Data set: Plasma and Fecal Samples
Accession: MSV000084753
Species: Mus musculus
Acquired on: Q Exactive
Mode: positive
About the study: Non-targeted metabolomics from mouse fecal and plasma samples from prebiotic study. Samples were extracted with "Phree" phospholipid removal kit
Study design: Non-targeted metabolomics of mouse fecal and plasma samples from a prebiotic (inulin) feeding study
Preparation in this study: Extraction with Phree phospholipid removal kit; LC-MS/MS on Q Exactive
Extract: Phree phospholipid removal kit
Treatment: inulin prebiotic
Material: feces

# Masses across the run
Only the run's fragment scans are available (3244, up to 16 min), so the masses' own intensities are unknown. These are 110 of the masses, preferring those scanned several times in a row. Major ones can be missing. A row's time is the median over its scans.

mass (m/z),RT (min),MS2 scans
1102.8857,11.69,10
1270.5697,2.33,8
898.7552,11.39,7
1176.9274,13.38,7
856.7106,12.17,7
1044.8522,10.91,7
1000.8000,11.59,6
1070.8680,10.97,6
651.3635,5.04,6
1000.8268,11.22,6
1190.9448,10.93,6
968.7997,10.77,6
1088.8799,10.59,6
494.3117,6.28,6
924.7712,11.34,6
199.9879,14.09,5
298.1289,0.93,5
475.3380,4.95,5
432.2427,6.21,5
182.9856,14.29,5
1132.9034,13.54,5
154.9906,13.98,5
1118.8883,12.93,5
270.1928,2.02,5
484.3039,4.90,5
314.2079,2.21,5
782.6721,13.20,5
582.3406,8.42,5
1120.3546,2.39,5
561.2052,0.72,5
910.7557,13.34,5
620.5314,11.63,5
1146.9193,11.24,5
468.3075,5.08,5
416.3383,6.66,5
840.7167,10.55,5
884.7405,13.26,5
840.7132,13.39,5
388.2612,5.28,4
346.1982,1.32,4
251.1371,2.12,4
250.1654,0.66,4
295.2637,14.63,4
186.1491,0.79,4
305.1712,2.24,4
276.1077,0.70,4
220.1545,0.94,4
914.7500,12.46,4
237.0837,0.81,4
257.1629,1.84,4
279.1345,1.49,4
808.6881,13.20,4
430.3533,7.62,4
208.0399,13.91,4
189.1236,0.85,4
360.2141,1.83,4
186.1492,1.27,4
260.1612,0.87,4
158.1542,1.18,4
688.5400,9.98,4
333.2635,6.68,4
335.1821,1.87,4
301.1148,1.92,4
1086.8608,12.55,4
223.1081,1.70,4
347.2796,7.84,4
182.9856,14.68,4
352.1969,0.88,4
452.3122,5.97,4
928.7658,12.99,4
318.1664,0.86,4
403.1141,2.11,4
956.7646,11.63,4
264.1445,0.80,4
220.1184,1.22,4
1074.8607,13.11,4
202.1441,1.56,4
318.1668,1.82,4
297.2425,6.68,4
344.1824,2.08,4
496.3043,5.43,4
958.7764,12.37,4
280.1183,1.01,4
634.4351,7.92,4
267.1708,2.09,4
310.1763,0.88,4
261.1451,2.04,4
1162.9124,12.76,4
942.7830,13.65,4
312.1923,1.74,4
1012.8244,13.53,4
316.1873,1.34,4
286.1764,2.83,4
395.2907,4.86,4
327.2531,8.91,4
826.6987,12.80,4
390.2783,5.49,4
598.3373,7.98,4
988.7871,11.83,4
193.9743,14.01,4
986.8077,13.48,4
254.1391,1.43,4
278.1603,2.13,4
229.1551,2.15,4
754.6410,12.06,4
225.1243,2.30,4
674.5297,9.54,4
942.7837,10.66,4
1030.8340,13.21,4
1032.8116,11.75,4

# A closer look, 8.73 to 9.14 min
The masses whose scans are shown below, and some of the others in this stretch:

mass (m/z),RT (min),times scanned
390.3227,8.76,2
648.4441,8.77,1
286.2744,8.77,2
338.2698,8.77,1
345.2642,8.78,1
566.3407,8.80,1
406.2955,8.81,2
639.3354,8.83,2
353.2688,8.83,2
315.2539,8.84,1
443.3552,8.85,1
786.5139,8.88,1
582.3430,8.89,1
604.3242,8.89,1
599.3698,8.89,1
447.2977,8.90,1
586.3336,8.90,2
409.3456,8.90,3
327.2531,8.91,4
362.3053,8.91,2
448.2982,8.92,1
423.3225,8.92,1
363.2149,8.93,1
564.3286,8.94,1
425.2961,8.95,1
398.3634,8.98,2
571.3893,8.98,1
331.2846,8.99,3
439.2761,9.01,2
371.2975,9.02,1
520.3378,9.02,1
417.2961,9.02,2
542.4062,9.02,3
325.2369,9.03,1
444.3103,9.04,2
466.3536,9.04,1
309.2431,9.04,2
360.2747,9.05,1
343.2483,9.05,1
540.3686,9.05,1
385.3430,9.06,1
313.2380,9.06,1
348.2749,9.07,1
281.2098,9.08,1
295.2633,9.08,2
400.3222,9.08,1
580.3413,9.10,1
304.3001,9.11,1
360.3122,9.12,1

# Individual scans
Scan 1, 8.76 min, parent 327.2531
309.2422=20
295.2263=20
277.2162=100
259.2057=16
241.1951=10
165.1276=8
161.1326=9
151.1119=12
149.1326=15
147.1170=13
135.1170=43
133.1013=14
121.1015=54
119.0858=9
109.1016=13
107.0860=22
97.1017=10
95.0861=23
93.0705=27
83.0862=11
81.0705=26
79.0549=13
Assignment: Ion C19H35O4+, likely [M+H]+ of C19H34O4; structure open. Class: Fatty Acyls.
Peaks: m/z 309.2422 C19H33O3+ | m/z 295.2263 C18H31O3+ | m/z 277.2162 C18H29O2+ | m/z 259.2057 C18H27O+ | m/z 241.1951 C18H25+ | m/z 165.1276 C11H17O+ | m/z 161.1326 C12H17+ | m/z 151.1119 C10H15O+ | m/z 149.1326 C11H17+ | m/z 147.1170 C11H15+ | m/z 135.1170 C10H15+ | m/z 133.1013 C10H13+ | m/z 121.1015 C9H13+ | m/z 119.0858 C9H11+ | m/z 109.1016 C8H13+ | m/z 107.0860 C8H11+ | m/z 97.1017 C7H13+ | m/z 95.0861 C7H11+ | m/z 93.0705 C7H9+ | m/z 83.0862 C6H11+ | m/z 81.0705 C6H9+ | m/z 79.0549 C6H7+

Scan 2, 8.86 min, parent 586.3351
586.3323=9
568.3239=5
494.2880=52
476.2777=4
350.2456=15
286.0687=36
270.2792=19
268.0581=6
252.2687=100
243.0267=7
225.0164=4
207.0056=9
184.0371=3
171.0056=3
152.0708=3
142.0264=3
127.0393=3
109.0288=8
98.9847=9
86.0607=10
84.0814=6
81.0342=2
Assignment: Formula candidates: C26H53NO11P+, score 0.76; C31H49NNaO8+, score 0.23. The first would be C26H52NO11P as [M+H]+. Assuming C26H53NO11P+: assigned ions: 568.3239 C26H51NO10P+, 494.2880 C23H45NO8P+, 476.2777 C23H43NO7P+, 350.2456 C17H37NO4P+, 286.0687 C8H17NO8P+, 270.2792 C17H36NO+, 268.0581 C8H15NO7P+, 252.2687 C17H34N+, 243.0267 C6H12O8P+, 207.0056 C6H8O6P+, 109.0288 C6H5O2+, 98.9847 H4O4P+, 86.0607 C4H8NO+, 84.0814 C5H10N+.

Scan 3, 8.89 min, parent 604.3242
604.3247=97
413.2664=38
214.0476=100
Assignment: Ion formula probably C34H47NNaO7+.
Peaks: m/z 604.3247 precursor | m/z 413.2664 C24H38NaO4+ | m/z 214.0476 C10H9NNaO3+
Candidates for C34H47NO7 [M+Na]+, with the chance of each: 0.23 CC(CCC(=O)O)C1CCC2C3C(O)CC4CC(OC(=O)CC5C(=O)Nc6ccccc65)CCC4(C)C3CC(O)C12C (in silico) | 0.77 other

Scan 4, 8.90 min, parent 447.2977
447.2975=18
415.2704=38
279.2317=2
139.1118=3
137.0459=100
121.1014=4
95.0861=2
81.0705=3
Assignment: Formula candidates: C24H39N4O4+, score 0.11.

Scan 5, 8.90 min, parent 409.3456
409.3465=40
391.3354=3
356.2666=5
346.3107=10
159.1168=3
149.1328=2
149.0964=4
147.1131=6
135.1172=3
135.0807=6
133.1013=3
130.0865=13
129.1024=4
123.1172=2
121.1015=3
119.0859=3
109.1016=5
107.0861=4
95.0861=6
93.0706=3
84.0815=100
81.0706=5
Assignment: Low-mass fragments fit 147.1131 C6H15N2O2+, 135.0807 C9H11O+, 130.0865 C6H12NO2+, 109.1016 C8H13+, 95.0861 C7H11+, 84.0815 C5H10N+. Commonly read as 84.0815 (lysine or pipecolate immonium), though other structures fit.

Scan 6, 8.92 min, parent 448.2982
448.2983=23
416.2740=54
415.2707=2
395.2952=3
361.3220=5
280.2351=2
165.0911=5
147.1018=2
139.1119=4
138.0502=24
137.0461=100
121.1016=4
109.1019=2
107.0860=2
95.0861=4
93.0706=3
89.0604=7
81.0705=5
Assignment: Losses from the precursor: CH4O to 416.2740. Low-mass fragments fit 137.0461 C5H5N4O+, 89.0604 C4H9O2+.

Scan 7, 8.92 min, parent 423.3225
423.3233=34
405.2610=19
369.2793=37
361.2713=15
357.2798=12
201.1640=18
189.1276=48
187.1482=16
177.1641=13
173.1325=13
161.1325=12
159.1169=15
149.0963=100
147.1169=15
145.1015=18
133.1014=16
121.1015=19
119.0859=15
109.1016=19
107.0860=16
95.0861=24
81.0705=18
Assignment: Low-mass fragments fit 173.1325 C13H17+, 161.1325 C12H17+, 159.1169 C12H15+, 149.0963 C10H13O+, 147.1169 C11H15+, 145.1015 C11H13+, 133.1014 C10H13+, 121.1015 C9H13+, 119.0859 C9H11+, 109.1016 C8H13+, 107.0860 C8H11+, 95.0861 C7H11+, 81.0705 C6H9+.

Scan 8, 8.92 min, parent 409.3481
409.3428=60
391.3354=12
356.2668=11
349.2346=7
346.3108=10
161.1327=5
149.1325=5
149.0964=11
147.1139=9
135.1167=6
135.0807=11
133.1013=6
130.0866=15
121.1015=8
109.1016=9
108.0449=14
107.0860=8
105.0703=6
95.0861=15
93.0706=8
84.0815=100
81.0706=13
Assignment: Low-mass fragments fit 161.1327 C12H17+, 149.1325 C11H17+, 149.0964 C10H13O+, 135.1167 C10H15+, 135.0807 C9H11O+, 133.1013 C10H13+, 130.0866 C6H12NO2+, 121.1015 C9H13+, 109.1016 C8H13+, 108.0449 C6H6NO+, 107.0860 C8H11+, 105.0703 C8H9+, 95.0861 C7H11+, 93.0706 C7H9+, 84.0815 C5H10N+, 81.0706 C6H9+. Commonly read as 84.0815 (lysine or pipecolate immonium), though other structures fit.

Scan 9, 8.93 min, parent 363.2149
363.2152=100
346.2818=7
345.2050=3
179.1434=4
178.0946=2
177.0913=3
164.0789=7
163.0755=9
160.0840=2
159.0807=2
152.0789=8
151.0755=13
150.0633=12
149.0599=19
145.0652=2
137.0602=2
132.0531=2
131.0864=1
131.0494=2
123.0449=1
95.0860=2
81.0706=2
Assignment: The ion is C19H32NaO5+. Another ion of the same compound would help confirm this.
Peaks: m/z 363.2152 precursor | m/z 345.2050 C19H30NaO4+ | m/z 179.1434 C12H19O+ | m/z 177.0913 C11H13O2+ | m/z 163.0755 C10H11O2+ | m/z 159.0807 C11H11O+ | m/z 151.0755 C9H11O2+ | m/z 149.0599 C9H9O2+ | m/z 145.0652 C10H9O+ | m/z 137.0602 C8H9O2+ | m/z 131.0864 C10H11+ | m/z 131.0494 C9H7O+ | m/z 123.0449 C7H7O2+ | m/z 95.0860 C7H11+ | m/z 81.0706 C6H9+

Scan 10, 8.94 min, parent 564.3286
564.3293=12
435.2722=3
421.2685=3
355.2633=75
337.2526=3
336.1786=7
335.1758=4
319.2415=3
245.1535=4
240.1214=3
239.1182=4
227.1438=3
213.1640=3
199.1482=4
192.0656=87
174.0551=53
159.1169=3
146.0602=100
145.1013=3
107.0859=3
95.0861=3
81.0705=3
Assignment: Formula candidates: C29H46N3O8+, score 0.17.

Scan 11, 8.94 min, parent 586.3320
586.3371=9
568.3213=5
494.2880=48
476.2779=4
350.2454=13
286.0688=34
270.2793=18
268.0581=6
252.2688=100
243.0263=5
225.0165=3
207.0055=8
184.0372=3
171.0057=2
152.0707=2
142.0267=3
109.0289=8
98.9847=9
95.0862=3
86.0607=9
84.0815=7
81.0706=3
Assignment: Ion formula probably C26H53NO11P+. This scan alone may not settle the call.
Peaks: m/z 586.3371 precursor | m/z 494.2880 C23H45NO8P+ | m/z 350.2454 C17H37NO4P+ | m/z 286.0688 C8H17NO8P+ | m/z 270.2793 C17H36NO+ | m/z 268.0581 C8H15NO7P+ | m/z 252.2688 C17H34N+ | m/z 243.0263 C6H12O8P+ | m/z 207.0055 C6H8O6P+ | m/z 109.0289 C6H5O2+ | m/z 98.9847 H4O4P+ | m/z 86.0607 C4H8NO+ | m/z 84.0815 C5H10N+

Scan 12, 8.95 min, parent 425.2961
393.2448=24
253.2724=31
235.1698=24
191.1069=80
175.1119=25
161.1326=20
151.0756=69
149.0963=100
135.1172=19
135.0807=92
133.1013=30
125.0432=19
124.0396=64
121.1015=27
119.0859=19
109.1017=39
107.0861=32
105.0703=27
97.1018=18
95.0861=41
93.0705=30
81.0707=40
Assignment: Low-mass fragments fit 161.1326 C12H17+, 149.0963 C10H13O+, 135.1172 C10H15+, 135.0807 C9H11O+, 133.1013 C10H13+, 124.0396 C6H6NO2+, 121.1015 C9H13+, 119.0859 C9H11+, 109.1017 C8H13+, 107.0861 C8H11+, 105.0703 C8H9+, 97.1018 C7H13+, 95.0861 C7H11+, 93.0705 C7H9+, 81.0707 C6H9+.

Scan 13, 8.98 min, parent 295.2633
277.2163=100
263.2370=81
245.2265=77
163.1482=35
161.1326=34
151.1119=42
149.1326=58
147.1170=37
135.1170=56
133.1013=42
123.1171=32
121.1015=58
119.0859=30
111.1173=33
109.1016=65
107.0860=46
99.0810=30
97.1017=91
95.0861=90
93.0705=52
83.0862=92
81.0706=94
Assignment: The ion is C19H35O2+. Class: Fatty Acyls.
Peaks: m/z 263.2370 C18H31O+ | m/z 245.2265 C18H29+ | m/z 163.1482 C12H19+ | m/z 161.1326 C12H17+ | m/z 151.1119 C10H15O+ | m/z 149.1326 C11H17+ | m/z 147.1170 C11H15+ | m/z 135.1170 C10H15+ | m/z 133.1013 C10H13+ | m/z 123.1171 C9H15+ | m/z 121.1015 C9H13+ | m/z 119.0859 C9H11+ | m/z 111.1173 C8H15+ | m/z 109.1016 C8H13+ | m/z 107.0860 C8H11+ | m/z 99.0810 C6H11O+ | m/z 97.1017 C7H13+ | m/z 95.0861 C7H11+ | m/z 93.0705 C7H9+ | m/z 83.0862 C6H11+ | m/z 81.0706 C6H9+

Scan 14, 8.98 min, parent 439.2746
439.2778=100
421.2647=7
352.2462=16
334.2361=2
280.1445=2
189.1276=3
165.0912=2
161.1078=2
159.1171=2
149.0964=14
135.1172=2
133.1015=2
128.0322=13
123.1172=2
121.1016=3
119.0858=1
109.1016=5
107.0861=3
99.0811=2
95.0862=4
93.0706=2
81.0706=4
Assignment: Losses from the precursor: H2O to 421.2647. Low-mass fragments fit 161.1078 C10H13N2+, 159.1171 C12H15+, 149.0964 C10H13O+, 135.1172 C10H15+, 133.1015 C10H13+, 123.1172 C9H15+, 121.1016 C9H13+, 119.0858 C9H11+, 109.1016 C8H13+, 107.0861 C8H11+, 99.0811 C6H11O+, 95.0862 C7H11+, 93.0706 C7H9+, 81.0706 C6H9+.

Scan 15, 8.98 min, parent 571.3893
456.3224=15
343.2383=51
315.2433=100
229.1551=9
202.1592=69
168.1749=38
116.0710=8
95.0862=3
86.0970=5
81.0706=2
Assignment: Formula candidates: C37H51N2O3+, score 0.43. Low-mass fragments fit 168.1749 C11H22N+, 116.0710 C5H10NO2+.

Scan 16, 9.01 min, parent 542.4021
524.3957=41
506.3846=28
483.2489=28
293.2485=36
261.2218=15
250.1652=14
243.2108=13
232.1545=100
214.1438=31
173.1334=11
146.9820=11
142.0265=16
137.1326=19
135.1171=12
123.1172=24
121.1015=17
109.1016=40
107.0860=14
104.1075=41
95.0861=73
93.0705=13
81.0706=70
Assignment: Low-mass fragments fit 173.1334 C13H17+, 137.1326 C10H17+, 135.1171 C10H15+, 123.1172 C9H15+, 121.1015 C9H13+, 109.1016 C8H13+, 107.0860 C8H11+, 104.1075 C5H14NO+, 95.0861 C7H11+, 93.0705 C7H9+, 81.0706 C6H9+. Commonly read as 104.1075 (choline), though other structures fit.

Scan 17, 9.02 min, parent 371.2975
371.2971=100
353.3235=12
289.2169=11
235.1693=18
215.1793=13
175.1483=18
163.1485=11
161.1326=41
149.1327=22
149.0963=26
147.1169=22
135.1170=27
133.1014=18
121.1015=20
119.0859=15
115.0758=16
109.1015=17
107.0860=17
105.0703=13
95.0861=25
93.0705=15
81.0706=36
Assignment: Low-mass fragments fit 163.1485 C12H19+, 161.1326 C12H17+, 149.1327 C11H17+, 149.0963 C10H13O+, 147.1169 C11H15+, 135.1170 C10H15+, 133.1014 C10H13+, 121.1015 C9H13+, 119.0859 C9H11+, 115.0758 C6H11O2+, 109.1015 C8H13+, 107.0860 C8H11+, 105.0703 C8H9+, 95.0861 C7H11+, 93.0705 C7H9+, 81.0706 C6H9+.

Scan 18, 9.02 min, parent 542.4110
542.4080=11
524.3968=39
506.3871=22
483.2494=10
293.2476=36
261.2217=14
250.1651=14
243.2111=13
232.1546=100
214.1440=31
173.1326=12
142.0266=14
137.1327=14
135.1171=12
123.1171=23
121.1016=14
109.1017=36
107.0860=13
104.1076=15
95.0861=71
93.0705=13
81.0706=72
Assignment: Low-mass fragments fit 173.1326 C13H17+, 137.1327 C10H17+, 135.1171 C10H15+, 123.1171 C9H15+, 121.1016 C9H13+, 109.1017 C8H13+, 107.0860 C8H11+, 104.1076 C5H14NO+, 95.0861 C7H11+, 93.0705 C7H9+, 81.0706 C6H9+. Commonly read as 104.1076 (choline), though other structures fit.

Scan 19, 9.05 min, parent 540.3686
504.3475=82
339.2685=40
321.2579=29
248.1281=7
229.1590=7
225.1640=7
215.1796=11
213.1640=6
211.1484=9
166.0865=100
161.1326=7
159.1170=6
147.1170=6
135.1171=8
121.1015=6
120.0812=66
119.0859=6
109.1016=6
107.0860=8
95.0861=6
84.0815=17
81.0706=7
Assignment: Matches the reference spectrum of Phe-DCA. Formula C33H49NO5, ion [M+H]+, structure CC(CCC(=O)NC(Cc1ccccc1)C(=O)O)C1CCC2C3CCC4CC(O)CCC4(C)C3CC(O)C12C. Could also be Phe-HDCA (CC(CCC(=O)NC(Cc1ccccc1)C(=O)O)C1CCC2C3CC(O)C4CC(O)CCC4(C)C3CCC12C).
Peaks: m/z 504.3475 C33H46NO3+ | m/z 339.2685 C24H35O+ | m/z 321.2579 C24H33+ | m/z 248.1281 C14H18NO3+ | m/z 229.1590 C16H21O+ | m/z 225.1640 C17H21+ | m/z 215.1796 C16H23+ | m/z 213.1640 C16H21+ | m/z 211.1484 C16H19+ | m/z 166.0865 C9H12NO2+ | m/z 161.1326 C12H17+ | m/z 159.1170 C12H15+ | m/z 147.1170 C11H15+ | m/z 135.1171 C10H15+ | m/z 121.1015 C9H13+ | m/z 120.0812 C8H10N+ | m/z 119.0859 C9H11+ | m/z 109.1016 C8H13+ | m/z 107.0860 C8H11+ | m/z 95.0861 C7H11+ | m/z 81.0706 C6H9+

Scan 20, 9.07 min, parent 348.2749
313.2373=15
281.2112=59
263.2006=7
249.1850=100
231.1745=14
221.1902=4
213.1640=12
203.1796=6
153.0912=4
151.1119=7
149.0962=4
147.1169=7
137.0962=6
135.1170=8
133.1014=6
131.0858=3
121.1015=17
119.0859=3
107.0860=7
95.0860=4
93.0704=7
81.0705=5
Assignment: Ion C18H38NO5+, likely [M+NH4]+ of C18H34O5; structure open. Class: Fatty Acyls.
Peaks: m/z 313.2373 C18H33O4+ | m/z 281.2112 C17H29O3+ | m/z 263.2006 C17H27O2+ | m/z 249.1850 C16H25O2+ | m/z 231.1745 C16H23O+ | m/z 221.1902 C15H25O+ | m/z 203.1796 C15H23+ | m/z 153.0912 C9H13O2+ | m/z 151.1119 C10H15O+ | m/z 147.1169 C11H15+ | m/z 137.0962 C9H13O+ | m/z 135.1170 C10H15+ | m/z 133.1014 C10H13+ | m/z 121.1015 C9H13+ | m/z 107.0860 C8H11+ | m/z 95.0860 C7H11+ | m/z 93.0704 C7H9+ | m/z 81.0705 C6H9+
Candidates for C18H34O5 [M+NH4]+, with the chance of each: 0.11 COC(=O)CCCCCCCC(O)CCCCCCC(=O)OC (in silico) | 0.03 COC(=O)CCCCCCCCC(O)CCCCCC(=O)OC (in silico) | 0.86 other

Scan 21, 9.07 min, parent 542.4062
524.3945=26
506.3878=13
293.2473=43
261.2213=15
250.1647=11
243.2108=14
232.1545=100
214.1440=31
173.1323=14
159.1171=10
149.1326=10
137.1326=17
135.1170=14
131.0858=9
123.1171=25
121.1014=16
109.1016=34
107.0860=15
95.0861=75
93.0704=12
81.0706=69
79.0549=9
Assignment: Ion formula probably C30H56NO7+. The call may need more than this one scan.
Peaks: m/z 524.3945 C30H54NO6+ | m/z 293.2473 C19H33O2+ | m/z 261.2213 C18H29O+ | m/z 250.1647 C11H24NO5+ | m/z 243.2108 C18H27+ | m/z 232.1545 C11H22NO4+ | m/z 214.1440 C11H20NO3+ | m/z 173.1323 C13H17+ | m/z 159.1171 C12H15+ | m/z 149.1326 C11H17+ | m/z 137.1326 C10H17+ | m/z 135.1170 C10H15+ | m/z 131.0858 C10H11+ | m/z 123.1171 C9H15+ | m/z 121.1014 C9H13+ | m/z 109.1016 C8H13+ | m/z 107.0860 C8H11+ | m/z 95.0861 C7H11+ | m/z 93.0704 C7H9+ | m/z 81.0706 C6H9+ | m/z 79.0549 C6H7+

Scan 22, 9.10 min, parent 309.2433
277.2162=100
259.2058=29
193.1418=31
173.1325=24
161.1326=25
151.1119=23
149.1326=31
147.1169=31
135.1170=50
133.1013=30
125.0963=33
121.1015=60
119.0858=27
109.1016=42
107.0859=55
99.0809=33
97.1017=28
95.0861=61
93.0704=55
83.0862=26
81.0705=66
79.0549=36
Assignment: A weak lead: FA 18:3;O methyl ester, C19H32O3, [M+H]+.
Peaks: m/z 277.2162 C18H29O2+ | m/z 259.2058 C18H27O+ | m/z 161.1326 C12H17+ | m/z 151.1119 C10H15O+ | m/z 149.1326 C11H17+ | m/z 147.1169 C11H15+ | m/z 135.1170 C10H15+ | m/z 133.1013 C10H13+ | m/z 125.0963 C8H13O+ | m/z 121.1015 C9H13+ | m/z 119.0858 C9H11+ | m/z 109.1016 C8H13+ | m/z 107.0859 C8H11+ | m/z 99.0809 C6H11O+ | m/z 97.1017 C7H13+ | m/z 95.0861 C7H11+ | m/z 93.0704 C7H9+ | m/z 83.0862 C6H11+ | m/z 81.0705 C6H9+ | m/z 79.0549 C6H7+

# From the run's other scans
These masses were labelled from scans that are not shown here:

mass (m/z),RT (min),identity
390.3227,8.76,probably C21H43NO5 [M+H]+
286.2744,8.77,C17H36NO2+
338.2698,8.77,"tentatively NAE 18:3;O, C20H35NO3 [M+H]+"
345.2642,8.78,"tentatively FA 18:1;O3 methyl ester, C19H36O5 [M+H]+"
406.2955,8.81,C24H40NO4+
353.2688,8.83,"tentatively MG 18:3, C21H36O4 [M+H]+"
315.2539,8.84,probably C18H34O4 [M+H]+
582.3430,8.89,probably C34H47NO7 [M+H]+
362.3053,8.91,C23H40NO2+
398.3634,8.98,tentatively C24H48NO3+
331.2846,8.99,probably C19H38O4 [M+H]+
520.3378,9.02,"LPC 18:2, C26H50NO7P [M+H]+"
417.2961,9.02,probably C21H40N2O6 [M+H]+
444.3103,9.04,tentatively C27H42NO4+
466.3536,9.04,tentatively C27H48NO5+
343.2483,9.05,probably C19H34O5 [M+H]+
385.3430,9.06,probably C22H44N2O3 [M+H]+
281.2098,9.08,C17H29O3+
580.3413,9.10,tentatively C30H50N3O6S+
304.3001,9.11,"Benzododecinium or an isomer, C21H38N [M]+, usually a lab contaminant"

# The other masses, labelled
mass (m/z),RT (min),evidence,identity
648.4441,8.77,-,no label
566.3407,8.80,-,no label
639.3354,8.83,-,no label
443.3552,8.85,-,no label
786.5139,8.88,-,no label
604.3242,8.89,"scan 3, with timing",probably [M+Na]+ of the molecule that gives 582.3430 (C34H47NO7)
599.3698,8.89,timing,probably [M+NH4]+ of the molecule that gives 582.3430 (C34H47NO7)
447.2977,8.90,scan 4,no label
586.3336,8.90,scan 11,tentatively C26H53NO11P+
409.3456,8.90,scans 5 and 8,no label
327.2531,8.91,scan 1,probably C19H34O4 [M+H]+
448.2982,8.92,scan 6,no label
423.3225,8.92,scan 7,no label
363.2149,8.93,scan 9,probably C19H32NaO5+
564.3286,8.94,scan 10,no label
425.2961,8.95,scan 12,no label
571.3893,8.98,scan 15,no label
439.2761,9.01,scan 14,no label
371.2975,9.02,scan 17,no label
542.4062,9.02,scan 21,tentatively C30H56NO7+
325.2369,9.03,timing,probably [M+H-H2O]+ of the molecule that gives 343.2483 (C19H34O5)
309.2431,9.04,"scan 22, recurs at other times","tentatively FA 18:3;O methyl ester, C19H32O3 [M+H]+ (perhaps background, or a peak's tail)"
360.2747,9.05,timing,probably [M+NH4]+ of the molecule that gives 343.2483 (C19H34O5)
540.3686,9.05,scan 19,"putatively Phe-DCA or an isomer, C33H49NO5 [M+H]+"
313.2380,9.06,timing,probably [M+H-H2O]+ of the molecule that gives 348.2749 (C18H34O5)
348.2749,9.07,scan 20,probably C18H34O5 [M+NH4]+
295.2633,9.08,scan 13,C19H35O2+
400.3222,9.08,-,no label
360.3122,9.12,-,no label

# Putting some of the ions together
- At 8.89 min, 3 masses probably come from one molecule, C34H47NO7: 582.3430 [M+H]+, 604.3242 [M+Na]+ and 599.3698 [M+NH4]+.
- At 9.05 min, 3 masses probably come from one molecule, C19H34O5: 343.2483 [M+H]+, 360.2747 [M+NH4]+ and 325.2369 [M+H-H2O]+.
- At 9.07 min, 2 masses probably come from one molecule, C18H34O5: 348.2749 [M+NH4]+ and 313.2380 [M+H-H2O]+.